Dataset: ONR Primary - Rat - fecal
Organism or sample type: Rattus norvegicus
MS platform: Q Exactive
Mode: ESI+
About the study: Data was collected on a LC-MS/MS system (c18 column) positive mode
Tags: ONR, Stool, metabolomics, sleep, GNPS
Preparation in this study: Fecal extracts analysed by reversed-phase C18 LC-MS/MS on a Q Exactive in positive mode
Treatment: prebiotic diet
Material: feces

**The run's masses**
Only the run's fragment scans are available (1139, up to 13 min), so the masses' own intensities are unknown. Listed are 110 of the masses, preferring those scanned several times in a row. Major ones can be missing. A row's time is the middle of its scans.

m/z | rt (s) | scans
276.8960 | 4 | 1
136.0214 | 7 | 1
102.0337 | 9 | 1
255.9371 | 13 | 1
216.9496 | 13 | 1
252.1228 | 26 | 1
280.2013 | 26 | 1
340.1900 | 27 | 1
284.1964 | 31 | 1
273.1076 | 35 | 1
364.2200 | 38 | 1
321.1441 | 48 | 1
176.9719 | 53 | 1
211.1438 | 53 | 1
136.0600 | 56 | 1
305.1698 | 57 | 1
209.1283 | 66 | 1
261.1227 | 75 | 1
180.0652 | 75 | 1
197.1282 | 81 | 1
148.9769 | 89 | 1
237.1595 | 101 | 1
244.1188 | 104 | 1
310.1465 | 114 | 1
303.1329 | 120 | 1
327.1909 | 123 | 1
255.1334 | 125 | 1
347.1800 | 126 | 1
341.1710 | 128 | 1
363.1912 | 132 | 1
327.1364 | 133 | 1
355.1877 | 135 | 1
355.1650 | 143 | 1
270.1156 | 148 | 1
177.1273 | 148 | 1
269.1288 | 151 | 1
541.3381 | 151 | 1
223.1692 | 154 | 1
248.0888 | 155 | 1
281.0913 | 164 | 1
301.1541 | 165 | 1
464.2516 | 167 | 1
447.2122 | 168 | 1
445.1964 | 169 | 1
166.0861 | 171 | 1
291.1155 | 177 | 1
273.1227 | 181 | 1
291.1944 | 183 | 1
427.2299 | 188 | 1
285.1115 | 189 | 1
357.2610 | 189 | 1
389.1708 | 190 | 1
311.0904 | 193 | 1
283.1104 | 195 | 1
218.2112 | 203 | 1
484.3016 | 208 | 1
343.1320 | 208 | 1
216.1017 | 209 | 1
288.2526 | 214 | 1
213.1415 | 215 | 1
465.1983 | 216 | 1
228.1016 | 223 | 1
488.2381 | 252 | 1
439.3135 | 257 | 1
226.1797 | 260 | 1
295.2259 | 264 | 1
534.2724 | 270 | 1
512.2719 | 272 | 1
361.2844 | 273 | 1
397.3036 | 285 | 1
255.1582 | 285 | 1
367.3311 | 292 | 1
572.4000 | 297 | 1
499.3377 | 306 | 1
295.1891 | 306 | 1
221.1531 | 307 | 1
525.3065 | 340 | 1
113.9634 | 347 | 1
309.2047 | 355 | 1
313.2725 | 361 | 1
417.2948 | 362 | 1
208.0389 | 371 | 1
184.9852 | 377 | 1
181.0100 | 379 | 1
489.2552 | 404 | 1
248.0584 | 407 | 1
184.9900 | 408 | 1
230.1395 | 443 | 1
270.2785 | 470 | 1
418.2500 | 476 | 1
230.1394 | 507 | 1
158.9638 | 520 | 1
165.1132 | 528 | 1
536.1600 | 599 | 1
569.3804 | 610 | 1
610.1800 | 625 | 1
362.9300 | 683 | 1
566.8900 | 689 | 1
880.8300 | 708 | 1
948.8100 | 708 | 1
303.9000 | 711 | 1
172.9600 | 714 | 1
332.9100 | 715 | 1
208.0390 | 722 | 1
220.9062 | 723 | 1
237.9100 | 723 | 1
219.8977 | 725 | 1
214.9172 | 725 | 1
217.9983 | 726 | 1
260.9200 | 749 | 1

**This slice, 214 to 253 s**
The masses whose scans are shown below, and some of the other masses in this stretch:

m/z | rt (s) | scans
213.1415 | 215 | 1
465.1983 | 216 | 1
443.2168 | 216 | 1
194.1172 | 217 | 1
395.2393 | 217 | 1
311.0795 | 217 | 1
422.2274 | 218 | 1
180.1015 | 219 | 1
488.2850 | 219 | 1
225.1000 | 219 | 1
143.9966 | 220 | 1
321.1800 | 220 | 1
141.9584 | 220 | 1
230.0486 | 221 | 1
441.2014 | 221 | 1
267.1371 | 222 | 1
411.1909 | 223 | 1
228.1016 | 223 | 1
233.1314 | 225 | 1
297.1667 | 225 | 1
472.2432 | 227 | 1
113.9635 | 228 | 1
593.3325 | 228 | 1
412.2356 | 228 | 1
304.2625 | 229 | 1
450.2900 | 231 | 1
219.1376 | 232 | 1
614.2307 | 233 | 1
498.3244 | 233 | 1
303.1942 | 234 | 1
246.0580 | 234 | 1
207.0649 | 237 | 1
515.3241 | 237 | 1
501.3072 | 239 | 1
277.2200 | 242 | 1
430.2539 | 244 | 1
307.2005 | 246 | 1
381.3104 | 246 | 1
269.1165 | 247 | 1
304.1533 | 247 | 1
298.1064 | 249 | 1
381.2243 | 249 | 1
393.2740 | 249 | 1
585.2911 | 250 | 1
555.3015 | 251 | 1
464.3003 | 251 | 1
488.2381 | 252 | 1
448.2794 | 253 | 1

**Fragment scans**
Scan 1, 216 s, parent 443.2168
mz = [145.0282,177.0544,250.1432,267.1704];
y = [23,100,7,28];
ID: Composition C24H31N2O6+; not identified further. Estimated probability 0.95. Likely class: Cinnamic acids and derivatives.
Peak assignments: 145.0282 = C9H5O2+ | 177.0544 = C10H9O3+ | 250.1432 = C14H20NO3+ | 267.1704 = C14H23N2O3+

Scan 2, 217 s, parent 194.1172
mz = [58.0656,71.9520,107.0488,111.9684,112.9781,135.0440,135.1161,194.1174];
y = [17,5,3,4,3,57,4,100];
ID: Composition C11H16NO2+; not identified further. May be an in-source fragment. Estimated probability 1.00.
Peak assignments: 58.0656 = C3H8N+ | 107.0488 = C7H7O+ loss of C4H9NO | 135.0440 = C8H7O2+ loss of C3H9N | 135.1161 = C10H15+ loss of CHNO2 | 194.1174 = C11H16NO2+ precursor

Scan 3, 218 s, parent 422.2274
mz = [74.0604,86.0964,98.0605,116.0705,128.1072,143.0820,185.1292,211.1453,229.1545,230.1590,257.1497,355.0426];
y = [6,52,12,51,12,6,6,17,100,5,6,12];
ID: Likely formula C21H31N3O6 ([M+H]+, ion C21H32N3O6+). Estimated probability 0.94.
Peak assignments: 74.0604 = C3H8NO+ | 86.0964 = C5H12N+ | 98.0605 = C5H8NO+ | 116.0705 = C5H10NO2+ | 128.1072 = C7H14NO+ | 143.0820 = C6H11N2O2+ | 185.1292 = C9H17N2O2+ | 211.1453 = C11H19N2O2+ | 229.1545 = C11H21N2O3+ | 257.1497 = C12H21N2O4+

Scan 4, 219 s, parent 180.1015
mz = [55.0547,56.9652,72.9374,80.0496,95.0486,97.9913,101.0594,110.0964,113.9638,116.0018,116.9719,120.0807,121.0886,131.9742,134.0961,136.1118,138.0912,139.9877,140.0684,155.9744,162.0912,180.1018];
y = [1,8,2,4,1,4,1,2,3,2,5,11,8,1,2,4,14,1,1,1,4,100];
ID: Composition C10H14NO2+; not identified further. Estimated probability 0.99.
Peak assignments: 55.0547 = C4H7+ | 80.0496 = C5H6N+ | 95.0486 = C6H7O+ loss of C4H7NO | 101.0594 = C5H9O2+ loss of C5H5N | 110.0964 = C7H12N+ loss of C3H2O2 | 120.0807 = C8H10N+ loss of C2H4O2 | 121.0886 = C8H11N+• | 134.0961 = C9H12N+ loss of CH2O2 | 136.1118 = C9H14N+ loss of CO2 | 138.0912 = C8H12NO+ loss of C2H2O | 162.0912 = C10H12NO+ loss of H2O | 180.1018 = C10H14NO2+ precursor

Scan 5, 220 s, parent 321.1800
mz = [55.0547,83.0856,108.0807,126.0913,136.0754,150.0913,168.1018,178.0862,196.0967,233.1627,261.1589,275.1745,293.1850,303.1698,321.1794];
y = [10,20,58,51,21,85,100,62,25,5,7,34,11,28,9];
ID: Likely formula C17H24N2O4 ([M+H]+, ion C17H25N2O4+). Estimated probability 0.92.
Peak assignments: 55.0547 = C4H7+ | 83.0856 = C6H11+ | 108.0807 = C7H10N+ | 126.0913 = C7H12NO+ | 136.0754 = C8H10NO+ | 150.0913 = C9H12NO+ | 168.1018 = C9H14NO2+ | 178.0862 = C10H12NO2+ | 196.0967 = C10H14NO3+ | 261.1589 = C15H21N2O2+ loss of C2H4O2 | 275.1745 = C16H23N2O2+ loss of CH2O2 | 293.1850 = C16H25N2O3+ loss of CO | 303.1698 = C17H23N2O3+ loss of H2O | 321.1794 = C17H25N2O4+ precursor

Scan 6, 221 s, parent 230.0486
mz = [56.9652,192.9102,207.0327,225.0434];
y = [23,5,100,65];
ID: Reads as siloxane background ion. Estimated probability 0.95.

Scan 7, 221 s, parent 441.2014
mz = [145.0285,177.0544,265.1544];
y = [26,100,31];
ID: C24H28N2O6, seen as [M+H]+; assigned to Diferuloyl putrescine, COc1cc(C=CC(=O)NCCCCNC(=O)C=Cc2ccc(O)c(OC)c2)ccc1O. Estimated probability 0.95. Likely class: Cinnamic acids and derivatives.
Peak assignments: 145.0285 = C9H5O2+ | 177.0544 = C10H9O3+ feruloyl acylium | 265.1544 = C14H21N2O3+
Candidates for C24H28N2O6 [M+H]+, with the chance of each: Diferuloyl putrescine, COc1cc(C=CC(=O)NCCCCNC(=O)C=Cc2ccc(O)c(OC)c2)ccc1O 95% | not listed 5%

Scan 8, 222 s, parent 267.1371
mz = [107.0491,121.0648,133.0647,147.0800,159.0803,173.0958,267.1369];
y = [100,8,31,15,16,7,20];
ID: Composition C18H19O2+; not identified further. Estimated probability 1.00.
Peak assignments: 107.0491 = C7H7O+ | 121.0648 = C8H9O+ | 133.0647 = C9H9O+ | 147.0800 = C10H11O+ | 159.0803 = C11H11O+ | 173.0958 = C12H13O+ loss of C6H6O | 267.1369 = C18H19O2+ precursor

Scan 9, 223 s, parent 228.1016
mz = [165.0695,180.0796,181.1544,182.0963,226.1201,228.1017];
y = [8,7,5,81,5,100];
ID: Composition C14H14NO2+; not identified further. Estimated probability 1.00.
Peak assignments: 165.0695 = C13H9+ loss of CH5NO2 | 182.0963 = C13H12N+ loss of CH2O2 | 228.1017 = C14H14NO2+ precursor

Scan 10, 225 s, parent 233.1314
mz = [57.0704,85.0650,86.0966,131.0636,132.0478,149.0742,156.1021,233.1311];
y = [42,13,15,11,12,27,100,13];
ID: Likely formula C10H20N2O2S ([M+H]+, ion C10H21N2O2S+). Estimated probability 0.99.
Peak assignments: 57.0704 = C4H9+ | 85.0650 = C5H9O+ | 86.0966 = C5H12N+ | 131.0636 = C5H11N2S+ | 132.0478 = C5H10NOS+ | 149.0742 = C5H13N2OS+ loss of C5H8O | 156.1021 = C8H14NO2+ loss of C2H7NS | 233.1311 = C10H21N2O2S+ precursor
Candidates for C10H20N2O2S [M+H]+, with the chance of each: CCC(C)C(=O)NCCC(=O)NCCS (in silico) 15% | not listed 85%

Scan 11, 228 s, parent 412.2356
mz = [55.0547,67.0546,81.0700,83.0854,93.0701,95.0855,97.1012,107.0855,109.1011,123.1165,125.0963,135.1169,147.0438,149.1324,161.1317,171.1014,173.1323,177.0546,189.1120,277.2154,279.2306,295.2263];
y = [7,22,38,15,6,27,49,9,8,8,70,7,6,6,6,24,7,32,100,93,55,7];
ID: Tentative composition C18H38NO7S+. Estimated probability 0.72.
Peak assignments: 55.0547 = C4H7+ | 67.0546 = C5H7+ | 81.0700 = C6H9+ | 83.0854 = C6H11+ | 93.0701 = C7H9+ | 95.0855 = C7H11+ | 97.1012 = C7H13+ | 107.0855 = C8H11+ | 109.1011 = C8H13+ | 123.1165 = C9H15+ | 125.0963 = C8H13O+ | 135.1169 = C10H15+ | 147.0438 = C9H7O2+ | 149.1324 = C11H17+ | 161.1317 = C12H17+ | 171.1014 = C9H15O3+ | 173.1323 = C13H17+ | 177.0546 = C10H9O3+ | 189.1120 = C9H17O4+

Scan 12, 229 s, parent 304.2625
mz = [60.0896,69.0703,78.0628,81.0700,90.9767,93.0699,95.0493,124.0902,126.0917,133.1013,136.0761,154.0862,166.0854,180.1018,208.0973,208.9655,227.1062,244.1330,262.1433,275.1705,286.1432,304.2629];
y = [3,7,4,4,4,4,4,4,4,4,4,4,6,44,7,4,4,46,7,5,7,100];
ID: By mass alone: 136.0761 C8H10NO+, 133.1013 C10H13+, 126.0917 C7H12NO+, 95.0493 C6H7O+, 93.0699 C7H9+, 81.0700 C6H9+, 69.0703 C5H9+.

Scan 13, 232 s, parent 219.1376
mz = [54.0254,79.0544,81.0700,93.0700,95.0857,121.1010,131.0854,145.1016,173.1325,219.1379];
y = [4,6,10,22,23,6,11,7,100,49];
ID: Composition C14H19O2+; not identified further. Estimated probability 1.00.
Peak assignments: 79.0544 = C6H7+ | 81.0700 = C6H9+ | 93.0700 = C7H9+ | 95.0857 = C7H11+ | 121.1010 = C9H13+ loss of C5H6O2 | 131.0854 = C10H11+ loss of C4H8O2 | 145.1016 = C11H13+ loss of C3H6O2 | 173.1325 = C13H17+ loss of CH2O2 | 219.1379 = C14H19O2+ precursor

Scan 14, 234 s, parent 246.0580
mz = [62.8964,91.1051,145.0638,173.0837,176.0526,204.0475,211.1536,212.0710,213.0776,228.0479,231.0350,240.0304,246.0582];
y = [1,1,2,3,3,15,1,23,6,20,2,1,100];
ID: Likely formula C13H11NO2S ([M+H]+, ion C13H12NO2S+). Estimated probability 0.97.
Peak assignments: 145.0638 = C10H9O+ | 173.0837 = C11H11NO+• | 176.0526 = C10H10NS+ loss of C3H2O2 | 204.0475 = C11H10NOS+ loss of C2H2O | 212.0710 = C13H10NO2+ loss of H2S | 213.0776 = C13H11NO2+• | 228.0479 = C13H10NOS+ loss of H2O | 231.0350 = C12H9NO2S+• | 246.0582 = C13H12NO2S+ precursor

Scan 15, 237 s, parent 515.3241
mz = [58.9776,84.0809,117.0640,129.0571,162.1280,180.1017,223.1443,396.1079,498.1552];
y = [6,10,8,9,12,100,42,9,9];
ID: By mass alone: 162.1280 C11H16N+, 84.0809 C5H10N+.

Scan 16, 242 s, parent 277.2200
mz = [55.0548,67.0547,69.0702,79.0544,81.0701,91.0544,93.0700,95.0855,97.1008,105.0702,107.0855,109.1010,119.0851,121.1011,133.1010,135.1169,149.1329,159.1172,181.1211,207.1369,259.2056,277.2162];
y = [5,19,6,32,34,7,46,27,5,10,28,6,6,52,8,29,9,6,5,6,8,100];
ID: Formula candidates: C15H33O2S+, score 0.09. By mass alone: 69.0702 C5H9+, 67.0547 C5H7+, 55.0548 C4H7+.

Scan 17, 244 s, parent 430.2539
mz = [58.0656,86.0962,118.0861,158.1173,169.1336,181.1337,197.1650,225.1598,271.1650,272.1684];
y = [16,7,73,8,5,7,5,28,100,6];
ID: Formula candidates: C20H36N3O7+, score 0.53. The first would be C20H35N3O7 as [M+H]+. Under C20H36N3O7+: fragments: 271.1650 C13H23N2O4+, 225.1598 C12H21N2O2+, 197.1650 C11H21N2O+, 181.1337 C10H17N2O+, 169.1336 C9H17N2O+, 158.1173 C8H16NO2+, 118.0861 C5H12NO2+, 86.0962 C5H12N+, 58.0656 C3H8N+.

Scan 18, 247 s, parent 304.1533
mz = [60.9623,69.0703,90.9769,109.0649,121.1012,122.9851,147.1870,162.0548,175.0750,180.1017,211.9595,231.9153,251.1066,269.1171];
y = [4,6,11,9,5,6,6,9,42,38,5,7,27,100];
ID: Composition C17H22NO4+; not identified further. Estimated probability 0.96.
Peak assignments: 69.0703 = C5H9+ | 109.0649 = C7H9O+ | 121.1012 = C9H13+ | 162.0548 = C9H8NO2+ | 175.0750 = C11H11O2+ | 180.1017 = C10H14NO2+ | 251.1066 = C17H15O2+ loss of 2 H2O + NH3 | 269.1171 = C17H17O3+ loss of H2O + NH3

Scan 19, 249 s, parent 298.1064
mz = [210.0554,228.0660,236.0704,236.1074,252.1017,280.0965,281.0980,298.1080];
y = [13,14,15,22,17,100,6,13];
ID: Likely formula C17H15NO4 ([M+H]+, ion C17H16NO4+). Estimated probability 1.00.
Peak assignments: 210.0554 = C13H8NO2+ loss of C4H8O2 | 228.0660 = C13H10NO3+ loss of C4H6O | 236.0704 = C15H10NO2+ loss of C2H6O2 | 236.1074 = C16H14NO+ loss of CH2O3 | 252.1017 = C16H14NO2+ loss of CH2O2 | 280.0965 = C17H14NO3+ loss of H2O | 298.1080 = C17H16NO4+ precursor
Candidates for C17H15NO4 [M+H]+, with the chance of each: O=C(O)CCCCN1C(=O)c2cccc3cccc(c23)C1=O (in silico) 20% | not listed 80%

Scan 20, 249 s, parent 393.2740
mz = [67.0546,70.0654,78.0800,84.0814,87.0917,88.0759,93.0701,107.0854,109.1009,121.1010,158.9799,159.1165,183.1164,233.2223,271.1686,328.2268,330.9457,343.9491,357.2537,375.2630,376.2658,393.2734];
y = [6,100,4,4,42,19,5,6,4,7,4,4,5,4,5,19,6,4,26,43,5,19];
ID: Likely formula C22H36N2O4 ([M+H]+, ion C22H37N2O4+). Estimated probability 0.82.
Peak assignments: 67.0546 = C5H7+ | 70.0654 = C4H8N+ | 84.0814 = C5H10N+ | 87.0917 = C4H11N2+ | 88.0759 = C4H10NO+ | 93.0701 = C7H9+ | 107.0854 = C8H11+ | 109.1009 = C8H13+ | 121.1010 = C9H13+ | 159.1165 = C12H15+ | 183.1164 = C14H15+ | 233.2223 = C12H29N2O2+ | 328.2268 = C21H30NO2+ | 357.2537 = C22H33N2O2+ loss of 2 H2O | 375.2630 = C22H35N2O3+ loss of H2O | 393.2734 = C22H37N2O4+ precursor

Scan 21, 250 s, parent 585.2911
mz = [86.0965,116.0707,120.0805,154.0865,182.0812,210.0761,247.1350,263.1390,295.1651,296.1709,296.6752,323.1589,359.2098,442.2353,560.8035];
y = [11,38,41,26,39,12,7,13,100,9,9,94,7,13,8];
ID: Likely formula C30H40N4O8 ([M+H]+, ion C30H41N4O8+). Estimated probability 0.76.
Peak assignments: 86.0965 = C5H12N+ | 116.0707 = C5H10NO2+ | 120.0805 = C8H10N+ | 154.0865 = C8H12NO2+ | 182.0812 = C9H12NO3+ | 210.0761 = C10H12NO4+ | 263.1390 = C14H19N2O3+ | 295.1651 = C15H23N2O4+ | 323.1589 = C16H23N2O5+

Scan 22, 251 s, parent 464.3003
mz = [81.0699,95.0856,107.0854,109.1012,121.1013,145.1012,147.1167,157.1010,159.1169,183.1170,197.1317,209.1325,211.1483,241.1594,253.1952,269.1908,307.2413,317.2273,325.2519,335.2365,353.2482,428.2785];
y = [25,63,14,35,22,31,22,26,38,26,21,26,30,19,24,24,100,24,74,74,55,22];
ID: Likely formula C26H41NO6 ([M+H]+, ion C26H42NO6+). Estimated probability 0.97.
Peak assignments: 81.0699 = C6H9+ | 95.0856 = C7H11+ | 107.0854 = C8H11+ | 109.1012 = C8H13+ | 121.1013 = C9H13+ | 145.1012 = C11H13+ | 147.1167 = C11H15+ | 157.1010 = C12H13+ | 159.1169 = C12H15+ | 183.1170 = C14H15+ | 197.1317 = C15H17+ | 209.1325 = C16H17+ | 211.1483 = C16H19+ | 241.1594 = C17H21O+ | 253.1952 = C19H25+ | 269.1908 = C19H25O+ | 307.2413 = C23H31+ | 317.2273 = C24H29+ | 325.2519 = C23H33O+ | 335.2365 = C24H31O+ | 353.2482 = C24H33O2+ | 428.2785 = C26H38NO4+ loss of 2 H2O
Candidates for C26H41NO6 [M+H]+, with the chance of each: CC(=CCC(=O)NCC(=O)O)C1CCC2C3C(O)C(O)C4CC(O)CCC4(C)C3CCC12C (in silico) 11% | not listed 89%

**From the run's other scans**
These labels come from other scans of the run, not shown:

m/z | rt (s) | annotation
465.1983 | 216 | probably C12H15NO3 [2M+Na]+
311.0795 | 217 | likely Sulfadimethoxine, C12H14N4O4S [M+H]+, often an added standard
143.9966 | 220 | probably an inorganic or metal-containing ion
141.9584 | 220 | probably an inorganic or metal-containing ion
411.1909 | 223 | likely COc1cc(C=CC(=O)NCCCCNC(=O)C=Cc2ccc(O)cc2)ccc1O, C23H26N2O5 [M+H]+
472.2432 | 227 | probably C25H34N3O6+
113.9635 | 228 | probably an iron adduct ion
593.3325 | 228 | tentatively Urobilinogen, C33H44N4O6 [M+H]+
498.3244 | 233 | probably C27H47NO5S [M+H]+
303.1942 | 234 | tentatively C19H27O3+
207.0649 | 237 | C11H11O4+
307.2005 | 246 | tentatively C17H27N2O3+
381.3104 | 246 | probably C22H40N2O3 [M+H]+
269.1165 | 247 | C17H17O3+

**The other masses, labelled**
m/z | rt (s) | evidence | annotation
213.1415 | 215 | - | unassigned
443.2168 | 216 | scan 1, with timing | probably [2M+H]+ of the molecule that gives 465.1983 (C12H15NO3)
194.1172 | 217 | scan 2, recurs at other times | C11H16NO2+ (perhaps background, or a peak's tail)
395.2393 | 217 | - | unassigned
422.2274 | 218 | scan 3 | probably C21H31N3O6 [M+H]+
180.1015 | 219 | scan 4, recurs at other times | C10H14NO2+ (perhaps background, or a peak's tail)
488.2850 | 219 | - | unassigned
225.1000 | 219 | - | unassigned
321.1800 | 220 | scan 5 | probably C17H24N2O4 [M+H]+
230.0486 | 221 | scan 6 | probably a siloxane background ion
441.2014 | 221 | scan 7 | Diferuloyl putrescine, C24H28N2O6 [M+H]+
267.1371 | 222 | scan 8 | C18H19O2+
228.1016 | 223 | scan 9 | C14H14NO2+
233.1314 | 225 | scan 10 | probably C10H20N2O2S [M+H]+
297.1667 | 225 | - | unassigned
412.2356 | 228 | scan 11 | tentatively C18H38NO7S+
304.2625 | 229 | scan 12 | unassigned
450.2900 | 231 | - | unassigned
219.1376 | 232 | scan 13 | C14H19O2+
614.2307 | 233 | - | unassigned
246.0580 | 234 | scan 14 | probably C13H11NO2S [M+H]+
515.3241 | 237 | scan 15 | unassigned
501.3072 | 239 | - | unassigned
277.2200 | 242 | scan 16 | unassigned
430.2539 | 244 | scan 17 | unassigned
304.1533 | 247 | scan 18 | C17H22NO4+
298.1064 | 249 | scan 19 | probably C17H15NO4 [M+H]+
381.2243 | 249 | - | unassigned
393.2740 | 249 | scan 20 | probably C22H36N2O4 [M+H]+
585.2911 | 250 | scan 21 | probably C30H40N4O8 [M+H]+
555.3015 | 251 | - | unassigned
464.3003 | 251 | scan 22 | probably C26H41NO6 [M+H]+
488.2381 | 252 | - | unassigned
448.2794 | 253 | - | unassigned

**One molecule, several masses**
- At 216 s, 2 masses probably come from one molecule, C12H15NO3: 465.1983 [2M+Na]+ and 443.2168 [2M+H]+.